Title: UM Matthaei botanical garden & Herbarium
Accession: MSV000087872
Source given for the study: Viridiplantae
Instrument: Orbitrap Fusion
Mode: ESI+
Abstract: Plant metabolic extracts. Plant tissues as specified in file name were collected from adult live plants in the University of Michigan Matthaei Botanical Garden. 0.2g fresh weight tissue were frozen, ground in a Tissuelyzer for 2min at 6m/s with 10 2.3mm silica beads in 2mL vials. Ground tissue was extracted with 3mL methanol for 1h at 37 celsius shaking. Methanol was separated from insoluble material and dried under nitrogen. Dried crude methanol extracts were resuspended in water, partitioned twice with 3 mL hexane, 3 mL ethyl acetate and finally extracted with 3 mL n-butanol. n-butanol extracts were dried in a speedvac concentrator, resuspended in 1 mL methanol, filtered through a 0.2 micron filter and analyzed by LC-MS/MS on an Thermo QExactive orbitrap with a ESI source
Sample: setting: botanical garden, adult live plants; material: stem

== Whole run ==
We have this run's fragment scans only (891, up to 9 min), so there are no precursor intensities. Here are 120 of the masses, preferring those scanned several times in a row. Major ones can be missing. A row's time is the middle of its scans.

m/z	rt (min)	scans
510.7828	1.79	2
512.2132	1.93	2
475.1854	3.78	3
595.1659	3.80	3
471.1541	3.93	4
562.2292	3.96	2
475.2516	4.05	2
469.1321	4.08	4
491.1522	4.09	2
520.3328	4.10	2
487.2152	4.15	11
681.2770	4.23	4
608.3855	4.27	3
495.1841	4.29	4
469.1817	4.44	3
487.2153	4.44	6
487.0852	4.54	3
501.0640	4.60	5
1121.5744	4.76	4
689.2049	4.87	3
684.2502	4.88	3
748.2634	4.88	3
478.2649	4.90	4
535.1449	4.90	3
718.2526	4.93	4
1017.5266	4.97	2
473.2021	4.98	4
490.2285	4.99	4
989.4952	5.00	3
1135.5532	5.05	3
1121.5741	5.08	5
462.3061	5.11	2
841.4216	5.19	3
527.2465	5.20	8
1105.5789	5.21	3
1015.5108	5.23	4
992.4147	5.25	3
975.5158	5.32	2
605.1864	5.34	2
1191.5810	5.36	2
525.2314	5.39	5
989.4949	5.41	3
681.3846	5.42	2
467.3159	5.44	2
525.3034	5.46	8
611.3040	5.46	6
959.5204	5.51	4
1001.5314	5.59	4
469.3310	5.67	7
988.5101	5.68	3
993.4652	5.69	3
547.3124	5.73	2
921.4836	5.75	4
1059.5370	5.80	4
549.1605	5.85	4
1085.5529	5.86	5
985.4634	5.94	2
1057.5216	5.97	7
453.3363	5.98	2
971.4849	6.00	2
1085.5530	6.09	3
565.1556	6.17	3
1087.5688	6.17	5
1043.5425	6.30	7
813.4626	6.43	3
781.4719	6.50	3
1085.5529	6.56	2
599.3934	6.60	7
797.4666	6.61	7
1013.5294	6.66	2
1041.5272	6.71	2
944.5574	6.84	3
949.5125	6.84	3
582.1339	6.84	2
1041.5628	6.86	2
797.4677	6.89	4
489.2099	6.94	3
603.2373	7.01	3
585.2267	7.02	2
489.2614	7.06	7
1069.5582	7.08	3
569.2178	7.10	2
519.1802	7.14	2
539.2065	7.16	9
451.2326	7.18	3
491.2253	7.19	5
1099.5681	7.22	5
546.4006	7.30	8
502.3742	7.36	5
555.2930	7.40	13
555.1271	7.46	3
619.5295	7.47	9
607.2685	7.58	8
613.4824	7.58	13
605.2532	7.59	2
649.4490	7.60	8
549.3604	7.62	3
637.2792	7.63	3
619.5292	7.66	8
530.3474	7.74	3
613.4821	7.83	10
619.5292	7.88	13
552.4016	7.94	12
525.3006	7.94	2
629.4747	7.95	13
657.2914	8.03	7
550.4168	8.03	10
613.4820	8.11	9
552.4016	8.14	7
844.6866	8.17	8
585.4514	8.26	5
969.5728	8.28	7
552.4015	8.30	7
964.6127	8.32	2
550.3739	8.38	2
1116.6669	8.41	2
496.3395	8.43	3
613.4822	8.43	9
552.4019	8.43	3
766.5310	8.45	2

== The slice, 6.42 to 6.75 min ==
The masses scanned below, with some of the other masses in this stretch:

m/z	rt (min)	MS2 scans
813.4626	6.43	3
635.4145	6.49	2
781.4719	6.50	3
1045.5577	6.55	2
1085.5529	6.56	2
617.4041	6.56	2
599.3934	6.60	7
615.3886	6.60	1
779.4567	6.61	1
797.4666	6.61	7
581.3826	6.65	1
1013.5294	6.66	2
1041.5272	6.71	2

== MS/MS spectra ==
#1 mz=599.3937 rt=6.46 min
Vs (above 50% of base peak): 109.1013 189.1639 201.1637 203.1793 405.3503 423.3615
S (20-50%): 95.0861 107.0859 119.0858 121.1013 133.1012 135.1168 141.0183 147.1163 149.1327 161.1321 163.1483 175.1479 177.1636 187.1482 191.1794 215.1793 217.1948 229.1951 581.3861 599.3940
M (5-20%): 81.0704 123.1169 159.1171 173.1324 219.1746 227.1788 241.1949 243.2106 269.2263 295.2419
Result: The ion is C36H55O7+.
Peaks:
- 81.0704 C6H9+
- 95.0861 C7H11+
- 107.0859 C8H11+
- 109.1013 C8H13+
- 119.0858 C9H11+
- 121.1013 C9H13+
- 123.1169 C9H15+
- 133.1012 C10H13+
- 135.1168 C10H15+
- 141.0183 C6H5O4+
- 147.1163 C11H15+
- 149.1327 C11H17+
- 159.1171 C12H15+
- 161.1321 C12H17+
- 163.1483 C12H19+
- 173.1324 C13H17+
- 175.1479 C13H19+
- 177.1636 C13H21+
- 187.1482 C14H19+
- 189.1639 C14H21+
- 191.1794 C14H23+
- 201.1637 C15H21+
- 203.1793 C15H23+
- 215.1793 C16H23+
- 217.1948 C16H25+
- 219.1746 C15H23O+
- 227.1788 C17H23+
- 229.1951 C17H25+
- 241.1949 C18H25+
- 243.2106 C18H27+
- 269.2263 C20H29+
- 295.2419 C22H31+
- 405.3503 C30H45+
- 423.3615 C30H47O+
- 581.3861 C36H53O6+ (loss of H2O)
- 599.3940 C36H55O7+ precursor

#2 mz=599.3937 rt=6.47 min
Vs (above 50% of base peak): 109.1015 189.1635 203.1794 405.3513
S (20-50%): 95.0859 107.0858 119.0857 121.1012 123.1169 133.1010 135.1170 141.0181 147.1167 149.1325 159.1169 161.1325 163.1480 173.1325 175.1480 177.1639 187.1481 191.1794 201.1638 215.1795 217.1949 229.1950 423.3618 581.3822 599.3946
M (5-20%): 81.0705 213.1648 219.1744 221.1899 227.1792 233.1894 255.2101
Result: The ion is C36H55O7+.
Peaks:
- 81.0705 C6H9+
- 95.0859 C7H11+
- 107.0858 C8H11+
- 109.1015 C8H13+
- 119.0857 C9H11+
- 121.1012 C9H13+
- 123.1169 C9H15+
- 133.1010 C10H13+
- 135.1170 C10H15+
- 141.0181 C6H5O4+
- 147.1167 C11H15+
- 149.1325 C11H17+
- 159.1169 C12H15+
- 161.1325 C12H17+
- 163.1480 C12H19+
- 173.1325 C13H17+
- 175.1480 C13H19+
- 177.1639 C13H21+
- 187.1481 C14H19+
- 189.1635 C14H21+
- 191.1794 C14H23+
- 201.1638 C15H21+
- 203.1794 C15H23+
- 213.1648 C16H21+
- 215.1795 C16H23+
- 217.1949 C16H25+
- 219.1744 C15H23O+
- 221.1899 C15H25O+
- 227.1792 C17H23+
- 229.1950 C17H25+
- 233.1894 C16H25O+
- 255.2101 C19H27+
- 405.3513 C30H45+
- 423.3618 C30H47O+
- 581.3822 C36H53O6+ (loss of H2O)
- 599.3946 C36H55O7+ precursor

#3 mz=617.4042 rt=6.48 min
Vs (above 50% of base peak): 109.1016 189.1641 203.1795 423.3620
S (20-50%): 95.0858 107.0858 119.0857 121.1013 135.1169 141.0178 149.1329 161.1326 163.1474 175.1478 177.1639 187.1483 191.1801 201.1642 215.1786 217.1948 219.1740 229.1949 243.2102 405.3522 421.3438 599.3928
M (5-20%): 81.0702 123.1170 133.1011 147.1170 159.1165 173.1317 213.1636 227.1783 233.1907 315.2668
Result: The ion is C36H57O8+.
Peaks:
- 81.0702 C6H9+
- 95.0858 C7H11+
- 107.0858 C8H11+
- 109.1016 C8H13+
- 119.0857 C9H11+
- 121.1013 C9H13+
- 123.1170 C9H15+
- 133.1011 C10H13+
- 135.1169 C10H15+
- 141.0178 C6H5O4+
- 147.1170 C11H15+
- 149.1329 C11H17+
- 159.1165 C12H15+
- 161.1326 C12H17+
- 163.1474 C12H19+
- 173.1317 C13H17+
- 175.1478 C13H19+
- 177.1639 C13H21+
- 187.1483 C14H19+
- 189.1641 C14H21+
- 191.1801 C14H23+
- 201.1642 C15H21+
- 203.1795 C15H23+
- 213.1636 C16H21+
- 215.1786 C16H23+
- 217.1948 C16H25+
- 219.1740 C15H23O+
- 229.1949 C17H25+
- 233.1907 C16H25O+
- 243.2102 C18H27+
- 405.3522 C30H45+
- 423.3620 C30H47O+
- 599.3928 C36H55O7+ (loss of H2O)
Chance of each structure for C36H58O9 [M+H-H2O]+:
- 0.22 soyasapogenol B 3-O-beta-glucuronide, CC1(C)CC(O)C2(C)CCC3(C)C(=CCC4C5(C)CCC(OC6OC(C(=O)O)C(O)C(O)C6O)C(C)(CO)C5CCC43C)C2C1
- 0.78 something else

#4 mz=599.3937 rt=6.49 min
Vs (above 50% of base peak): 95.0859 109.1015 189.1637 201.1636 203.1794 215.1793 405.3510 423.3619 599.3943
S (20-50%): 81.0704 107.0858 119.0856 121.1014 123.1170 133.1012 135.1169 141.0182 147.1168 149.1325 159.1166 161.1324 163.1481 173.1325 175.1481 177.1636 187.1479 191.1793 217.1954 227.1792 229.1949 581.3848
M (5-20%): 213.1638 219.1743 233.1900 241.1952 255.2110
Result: The ion is C36H55O7+.
Peaks:
- 81.0704 C6H9+
- 95.0859 C7H11+
- 107.0858 C8H11+
- 109.1015 C8H13+
- 119.0856 C9H11+
- 121.1014 C9H13+
- 123.1170 C9H15+
- 133.1012 C10H13+
- 135.1169 C10H15+
- 141.0182 C6H5O4+
- 147.1168 C11H15+
- 149.1325 C11H17+
- 159.1166 C12H15+
- 161.1324 C12H17+
- 163.1481 C12H19+
- 173.1325 C13H17+
- 175.1481 C13H19+
- 177.1636 C13H21+
- 187.1479 C14H19+
- 189.1637 C14H21+
- 191.1793 C14H23+
- 201.1636 C15H21+
- 203.1794 C15H23+
- 213.1638 C16H21+
- 215.1793 C16H23+
- 217.1954 C16H25+
- 219.1743 C15H23O+
- 227.1792 C17H23+
- 229.1949 C17H25+
- 233.1900 C16H25O+
- 241.1952 C18H25+
- 255.2110 C19H27+
- 405.3510 C30H45+
- 423.3619 C30H47O+
- 581.3848 C36H53O6+ (loss of H2O)
- 599.3943 C36H55O7+ precursor

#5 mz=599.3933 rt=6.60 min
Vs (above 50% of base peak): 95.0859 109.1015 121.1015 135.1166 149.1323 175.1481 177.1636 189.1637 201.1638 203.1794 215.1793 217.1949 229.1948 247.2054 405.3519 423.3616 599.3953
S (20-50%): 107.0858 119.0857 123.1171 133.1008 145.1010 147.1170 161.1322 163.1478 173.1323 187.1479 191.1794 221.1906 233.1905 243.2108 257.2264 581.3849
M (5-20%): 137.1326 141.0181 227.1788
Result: The ion is C36H55O7+.
Peaks:
- 95.0859 C7H11+
- 107.0858 C8H11+
- 109.1015 C8H13+
- 119.0857 C9H11+
- 121.1015 C9H13+
- 123.1171 C9H15+
- 133.1008 C10H13+
- 135.1166 C10H15+
- 137.1326 C10H17+
- 141.0181 C6H5O4+
- 145.1010 C11H13+
- 147.1170 C11H15+
- 149.1323 C11H17+
- 161.1322 C12H17+
- 163.1478 C12H19+
- 173.1323 C13H17+
- 175.1481 C13H19+
- 177.1636 C13H21+
- 187.1479 C14H19+
- 189.1637 C14H21+
- 191.1794 C14H23+
- 201.1638 C15H21+
- 203.1794 C15H23+
- 215.1793 C16H23+
- 217.1949 C16H25+
- 221.1906 C15H25O+
- 227.1788 C17H23+
- 229.1948 C17H25+
- 233.1905 C16H25O+
- 243.2108 C18H27+
- 247.2054 C17H27O+
- 257.2264 C19H29+
- 405.3519 C30H45+
- 423.3616 C30H47O+
- 581.3849 C36H53O6+ (loss of H2O)
- 599.3953 C36H55O7+ precursor

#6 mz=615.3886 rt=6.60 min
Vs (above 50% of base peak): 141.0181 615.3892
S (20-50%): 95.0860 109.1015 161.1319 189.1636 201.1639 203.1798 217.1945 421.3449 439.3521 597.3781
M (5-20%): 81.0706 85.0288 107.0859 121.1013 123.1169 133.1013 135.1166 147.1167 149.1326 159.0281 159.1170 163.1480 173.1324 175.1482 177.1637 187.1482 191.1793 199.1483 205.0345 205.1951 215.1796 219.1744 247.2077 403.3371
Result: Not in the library, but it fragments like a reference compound (CC(=O)OCC1(C)C(OC(C)=O)CCC2(C)CC3CCC4=C(CC(=O)C5C4(C)CCC(OC(C)=O)C5(C)C)CC3(C)CC21) offset by +15.9949 = +O. So [M+H]+ of C36H54O8. Suggests an extra oxygen (hydroxylated or oxidized form). The formula is firmer than the structure.
Peaks:
- 81.0706 C6H9+
- 85.0288 C4H5O2+
- 95.0860 C7H11+
- 107.0859 C8H11+
- 109.1015 C8H13+
- 121.1013 C9H13+
- 123.1169 C9H15+
- 133.1013 C10H13+
- 135.1166 C10H15+
- 141.0181 C6H5O4+
- 147.1167 C11H15+
- 149.1326 C11H17+
- 159.1170 C12H15+
- 161.1319 C12H17+
- 163.1480 C12H19+
- 173.1324 C13H17+
- 175.1482 C13H19+
- 177.1637 C13H21+
- 187.1482 C14H19+
- 189.1636 C14H21+
- 191.1793 C14H23+
- 199.1483 C15H19+
- 201.1639 C15H21+
- 203.1798 C15H23+
- 215.1796 C16H23+
- 217.1945 C16H25+
- 219.1744 C15H23O+
- 421.3449 C30H45O+
- 597.3781 C36H53O7+ (loss of H2O)
- 615.3892 C36H55O8+ precursor

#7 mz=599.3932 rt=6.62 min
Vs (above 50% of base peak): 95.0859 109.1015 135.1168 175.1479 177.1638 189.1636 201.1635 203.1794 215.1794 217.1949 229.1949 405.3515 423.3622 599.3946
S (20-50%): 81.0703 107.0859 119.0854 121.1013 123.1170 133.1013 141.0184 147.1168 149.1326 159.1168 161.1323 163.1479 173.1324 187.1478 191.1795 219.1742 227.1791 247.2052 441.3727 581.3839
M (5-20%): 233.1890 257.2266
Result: The ion is C36H55O7+.
Peaks:
- 81.0703 C6H9+
- 95.0859 C7H11+
- 107.0859 C8H11+
- 109.1015 C8H13+
- 119.0854 C9H11+
- 121.1013 C9H13+
- 123.1170 C9H15+
- 133.1013 C10H13+
- 135.1168 C10H15+
- 141.0184 C6H5O4+
- 147.1168 C11H15+
- 149.1326 C11H17+
- 159.1168 C12H15+
- 161.1323 C12H17+
- 163.1479 C12H19+
- 173.1324 C13H17+
- 175.1479 C13H19+
- 177.1638 C13H21+
- 187.1478 C14H19+
- 189.1636 C14H21+
- 191.1795 C14H23+
- 201.1635 C15H21+
- 203.1794 C15H23+
- 215.1794 C16H23+
- 217.1949 C16H25+
- 219.1742 C15H23O+
- 227.1791 C17H23+
- 229.1949 C17H25+
- 233.1890 C16H25O+
- 247.2052 C17H27O+
- 257.2266 C19H29+
- 405.3515 C30H45+
- 423.3622 C30H47O+
- 441.3727 C30H49O2+
- 581.3839 C36H53O6+ (loss of H2O)
- 599.3946 C36H55O7+ precursor

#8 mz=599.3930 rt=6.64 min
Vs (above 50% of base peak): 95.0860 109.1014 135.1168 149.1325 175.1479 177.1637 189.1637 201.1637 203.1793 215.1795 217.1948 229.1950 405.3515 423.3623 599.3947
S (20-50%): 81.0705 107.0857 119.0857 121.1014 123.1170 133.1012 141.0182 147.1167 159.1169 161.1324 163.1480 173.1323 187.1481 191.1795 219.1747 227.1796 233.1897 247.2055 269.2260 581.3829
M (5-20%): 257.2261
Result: The ion is C36H55O7+.
Peaks:
- 81.0705 C6H9+
- 95.0860 C7H11+
- 107.0857 C8H11+
- 109.1014 C8H13+
- 119.0857 C9H11+
- 121.1014 C9H13+
- 123.1170 C9H15+
- 133.1012 C10H13+
- 135.1168 C10H15+
- 141.0182 C6H5O4+
- 147.1167 C11H15+
- 149.1325 C11H17+
- 159.1169 C12H15+
- 161.1324 C12H17+
- 163.1480 C12H19+
- 173.1323 C13H17+
- 175.1479 C13H19+
- 177.1637 C13H21+
- 187.1481 C14H19+
- 189.1637 C14H21+
- 191.1795 C14H23+
- 201.1637 C15H21+
- 203.1793 C15H23+
- 215.1795 C16H23+
- 217.1948 C16H25+
- 219.1747 C15H23O+
- 227.1796 C17H23+
- 229.1950 C17H25+
- 233.1897 C16H25O+
- 247.2055 C17H27O+
- 257.2261 C19H29+
- 269.2260 C20H29+
- 405.3515 C30H45+
- 423.3623 C30H47O+
- 581.3829 C36H53O6+ (loss of H2O)
- 599.3947 C36H55O7+ precursor

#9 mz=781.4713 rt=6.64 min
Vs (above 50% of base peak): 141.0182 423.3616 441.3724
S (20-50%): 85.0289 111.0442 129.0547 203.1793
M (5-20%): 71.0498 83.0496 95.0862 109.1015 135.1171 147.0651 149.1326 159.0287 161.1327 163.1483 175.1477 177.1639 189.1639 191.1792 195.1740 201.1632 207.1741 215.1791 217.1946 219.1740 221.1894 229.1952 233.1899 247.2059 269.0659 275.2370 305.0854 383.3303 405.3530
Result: Ion C42H69O13+, likely [M+H]+ of C42H68O13; structure open. Likely class: Prenol lipids.
Peaks:
- 71.0498 C4H7O+
- 83.0496 C5H7O+
- 85.0289 C4H5O2+
- 95.0862 C7H11+
- 109.1015 C8H13+
- 111.0442 C6H7O2+
- 129.0547 C6H9O3+
- 135.1171 C10H15+
- 141.0182 C6H5O4+
- 147.0651 C6H11O4+
- 149.1326 C11H17+
- 159.0287 C6H7O5+
- 161.1327 C12H17+
- 163.1483 C12H19+
- 175.1477 C13H19+
- 177.1639 C13H21+
- 189.1639 C14H21+
- 191.1792 C14H23+
- 195.1740 C13H23O+
- 201.1632 C15H21+
- 203.1793 C15H23+
- 207.1741 C14H23O+
- 215.1791 C16H23+
- 217.1946 C16H25+
- 219.1740 C15H23O+
- 221.1894 C15H25O+
- 229.1952 C17H25+
- 233.1899 C16H25O+
- 247.2059 C17H27O+
- 269.0659 C12H13O7+
- 275.2370 C19H31O+
- 383.3303 C27H43O+
- 405.3530 C30H45+
- 423.3616 C30H47O+
- 441.3724 C30H49O2+

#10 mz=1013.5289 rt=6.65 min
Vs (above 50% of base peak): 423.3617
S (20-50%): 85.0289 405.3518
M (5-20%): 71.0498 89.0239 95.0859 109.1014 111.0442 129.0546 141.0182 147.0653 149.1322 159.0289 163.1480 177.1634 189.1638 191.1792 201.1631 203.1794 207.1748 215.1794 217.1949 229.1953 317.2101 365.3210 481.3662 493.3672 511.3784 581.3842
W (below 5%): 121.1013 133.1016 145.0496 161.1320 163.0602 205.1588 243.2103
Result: The ion is C51H81O20+.
Peaks:
- 71.0498 C4H7O+
- 85.0289 C4H5O2+
- 89.0239 C3H5O3+
- 95.0859 C7H11+
- 109.1014 C8H13+
- 111.0442 C6H7O2+
- 121.1013 C9H13+
- 129.0546 C6H9O3+
- 141.0182 C6H5O4+
- 145.0496 C6H9O4+
- 147.0653 C6H11O4+
- 149.1322 C11H17+
- 159.0289 C6H7O5+
- 163.0602 C6H11O5+
- 163.1480 C12H19+
- 177.1634 C13H21+
- 189.1638 C14H21+
- 191.1792 C14H23+
- 201.1631 C15H21+
- 203.1794 C15H23+
- 207.1748 C14H23O+
- 215.1794 C16H23+
- 217.1949 C16H25+
- 229.1953 C17H25+
- 243.2103 C18H27+
- 317.2101 C20H29O3+
- 365.3210 C27H41+
- 405.3518 C30H45+
- 423.3617 C30H47O+
- 481.3662 C32H49O3+
- 493.3672 C33H49O3+
- 511.3784 C33H51O4+
- 581.3842 C36H53O6+
Chance of each structure for C51H80O20 [M+H]+:
- 0.20 CC1OC(OC2C(OC3C(OC4CCC5(C)C(CCC6(C)C5CC=C5C7CC(C)(C)CC(OC=CC(=O)O)C7(C)CCC56C)C4(C)CO)OC(C(=O)O)C(O)C3O)OC(CO)C(O)C2O)C(O)C(O)C1O
- 0.80 something else

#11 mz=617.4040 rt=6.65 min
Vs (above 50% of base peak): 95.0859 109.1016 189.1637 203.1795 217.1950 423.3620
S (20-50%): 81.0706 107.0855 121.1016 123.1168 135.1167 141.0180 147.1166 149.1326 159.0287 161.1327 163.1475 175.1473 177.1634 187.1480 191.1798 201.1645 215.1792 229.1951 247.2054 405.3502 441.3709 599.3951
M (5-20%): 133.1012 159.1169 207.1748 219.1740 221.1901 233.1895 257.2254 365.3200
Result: Level 3: related to the [M+H]+ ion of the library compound, CC(=O)OCC1(C)C(OC(C)=O)CCC2(C)CC3CCC4C(=CC(=O)C5C(C)(C)C(OC(C)=O)CCC45C)CC3(C)CC21, with +H2O (+18.0106 Da). Ion formula C36H57O8+. Reads as water added: a hydrated form, or a less dehydrated ion of the same compound. Treat the relationship as a lead only.
Peaks:
- 81.0706 C6H9+
- 95.0859 C7H11+
- 107.0855 C8H11+
- 109.1016 C8H13+
- 121.1016 C9H13+
- 123.1168 C9H15+
- 133.1012 C10H13+
- 135.1167 C10H15+
- 141.0180 C6H5O4+
- 147.1166 C11H15+
- 149.1326 C11H17+
- 159.0287 C6H7O5+
- 159.1169 C12H15+
- 161.1327 C12H17+
- 163.1475 C12H19+
- 177.1634 C13H21+
- 187.1480 C14H19+
- 189.1637 C14H21+
- 191.1798 C14H23+
- 201.1645 C15H21+
- 203.1795 C15H23+
- 207.1748 C14H23O+
- 215.1792 C16H23+
- 217.1950 C16H25+
- 219.1740 C15H23O+
- 221.1901 C15H25O+
- 229.1951 C17H25+
- 233.1895 C16H25O+
- 247.2054 C17H27O+
- 257.2254 C19H29+
- 405.3502 C30H45+
- 423.3620 C30H47O+
- 441.3709 C30H49O2+
- 599.3951 C36H55O7+ (loss of H2O)

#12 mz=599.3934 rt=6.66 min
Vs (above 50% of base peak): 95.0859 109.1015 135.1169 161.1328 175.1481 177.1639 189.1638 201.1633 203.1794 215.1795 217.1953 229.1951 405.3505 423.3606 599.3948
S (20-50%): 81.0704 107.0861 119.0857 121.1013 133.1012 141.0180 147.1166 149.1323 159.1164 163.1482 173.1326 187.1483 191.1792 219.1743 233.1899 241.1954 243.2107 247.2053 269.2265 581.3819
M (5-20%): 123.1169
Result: The ion is C36H55O7+.
Peaks:
- 81.0704 C6H9+
- 95.0859 C7H11+
- 107.0861 C8H11+
- 109.1015 C8H13+
- 119.0857 C9H11+
- 121.1013 C9H13+
- 123.1169 C9H15+
- 133.1012 C10H13+
- 135.1169 C10H15+
- 141.0180 C6H5O4+
- 147.1166 C11H15+
- 149.1323 C11H17+
- 159.1164 C12H15+
- 161.1328 C12H17+
- 163.1482 C12H19+
- 173.1326 C13H17+
- 175.1481 C13H19+
- 177.1639 C13H21+
- 187.1483 C14H19+
- 189.1638 C14H21+
- 191.1792 C14H23+
- 201.1633 C15H21+
- 203.1794 C15H23+
- 215.1795 C16H23+
- 217.1953 C16H25+
- 219.1743 C15H23O+
- 229.1951 C17H25+
- 233.1899 C16H25O+
- 241.1954 C18H25+
- 243.2107 C18H27+
- 247.2053 C17H27O+
- 269.2265 C20H29+
- 405.3505 C30H45+
- 423.3606 C30H47O+
- 581.3819 C36H53O6+ (loss of H2O)
- 599.3948 C36H55O7+ precursor

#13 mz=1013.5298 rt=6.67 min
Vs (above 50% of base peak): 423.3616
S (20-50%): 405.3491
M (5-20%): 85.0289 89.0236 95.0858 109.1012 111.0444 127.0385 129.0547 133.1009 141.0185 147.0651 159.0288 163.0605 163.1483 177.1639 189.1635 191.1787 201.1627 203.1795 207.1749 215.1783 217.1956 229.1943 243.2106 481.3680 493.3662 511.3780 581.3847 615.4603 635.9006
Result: The ion is C51H81O20+.
Peaks:
- 85.0289 C4H5O2+
- 89.0236 C3H5O3+
- 95.0858 C7H11+
- 109.1012 C8H13+
- 111.0444 C6H7O2+
- 127.0385 C6H7O3+
- 129.0547 C6H9O3+
- 133.1009 C10H13+
- 141.0185 C6H5O4+
- 147.0651 C6H11O4+
- 159.0288 C6H7O5+
- 163.0605 C6H11O5+
- 163.1483 C12H19+
- 177.1639 C13H21+
- 189.1635 C14H21+
- 191.1787 C14H23+
- 203.1795 C15H23+
- 207.1749 C14H23O+
- 217.1956 C16H25+
- 229.1943 C17H25+
- 243.2106 C18H27+
- 423.3616 C30H47O+
- 481.3680 C32H49O3+
- 493.3662 C33H49O3+
- 511.3780 C33H51O4+
- 581.3847 C36H53O6+
- 615.4603 C38H63O6+
Chance of each structure for C51H80O20 [M+H]+:
- 0.20 CC1OC(OC2C(OC3C(OC4CCC5(C)C(CCC6(C)C5CC=C5C7CC(C)(C)CC(OC=CC(=O)O)C7(C)CCC56C)C4(C)CO)OC(C(=O)O)C(O)C3O)OC(CO)C(O)C2O)C(O)C(O)C1O
- 0.80 something else

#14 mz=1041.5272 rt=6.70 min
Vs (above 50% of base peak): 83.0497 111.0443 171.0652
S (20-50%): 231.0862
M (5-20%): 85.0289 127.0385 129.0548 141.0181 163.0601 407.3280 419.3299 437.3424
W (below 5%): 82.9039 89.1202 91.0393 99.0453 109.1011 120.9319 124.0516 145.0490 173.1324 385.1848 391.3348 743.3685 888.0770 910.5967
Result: The ion is C52H81O21+.
Peaks:
- 83.0497 C5H7O+
- 85.0289 C4H5O2+
- 109.1011 C8H13+
- 111.0443 C6H7O2+
- 127.0385 C6H7O3+
- 129.0548 C6H9O3+
- 141.0181 C6H5O4+
- 145.0490 C6H9O4+
- 163.0601 C6H11O5+
- 171.0652 C8H11O4+
- 231.0862 C10H15O6+
- 419.3299 C30H43O+
- 437.3424 C30H45O2+

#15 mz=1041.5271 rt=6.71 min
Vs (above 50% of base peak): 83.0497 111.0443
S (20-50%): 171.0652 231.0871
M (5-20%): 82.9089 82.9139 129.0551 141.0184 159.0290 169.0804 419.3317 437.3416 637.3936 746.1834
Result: The ion is C52H81O21+.
Peaks:
- 83.0497 C5H7O+
- 111.0443 C6H7O2+
- 129.0551 C6H9O3+
- 141.0184 C6H5O4+
- 159.0290 C6H7O5+
- 171.0652 C8H11O4+
- 231.0871 C10H15O6+
- 419.3317 C30H43O+
- 437.3416 C30H45O2+
- 637.3936 C35H57O10+

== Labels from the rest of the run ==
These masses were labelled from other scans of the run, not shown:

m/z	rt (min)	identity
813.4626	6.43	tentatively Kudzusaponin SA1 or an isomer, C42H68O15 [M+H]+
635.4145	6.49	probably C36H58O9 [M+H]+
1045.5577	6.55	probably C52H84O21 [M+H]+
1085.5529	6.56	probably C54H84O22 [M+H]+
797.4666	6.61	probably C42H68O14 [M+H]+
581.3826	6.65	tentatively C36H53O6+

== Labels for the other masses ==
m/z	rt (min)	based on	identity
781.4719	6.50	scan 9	probably C42H68O13 [M+H]+
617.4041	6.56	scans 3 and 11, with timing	probably [M+H-H2O]+ of the molecule that gives 635.4145 (C36H58O9)
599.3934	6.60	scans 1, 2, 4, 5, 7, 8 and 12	C36H55O7+
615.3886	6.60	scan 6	probably C36H54O8 [M+H]+
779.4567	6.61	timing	probably [M+H-H2O]+ of the molecule that gives 797.4666 (C42H68O14)
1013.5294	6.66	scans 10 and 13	C51H81O20+
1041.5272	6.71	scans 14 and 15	C52H81O21+

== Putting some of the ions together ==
- At 6.49 min, 2 masses probably come from one molecule, C36H58O9: 635.4145 [M+H]+ and 617.4041 [M+H-H2O]+.
- At 6.61 min, 2 masses probably come from one molecule, C42H68O14: 797.4666 [M+H]+ and 779.4567 [M+H-H2O]+.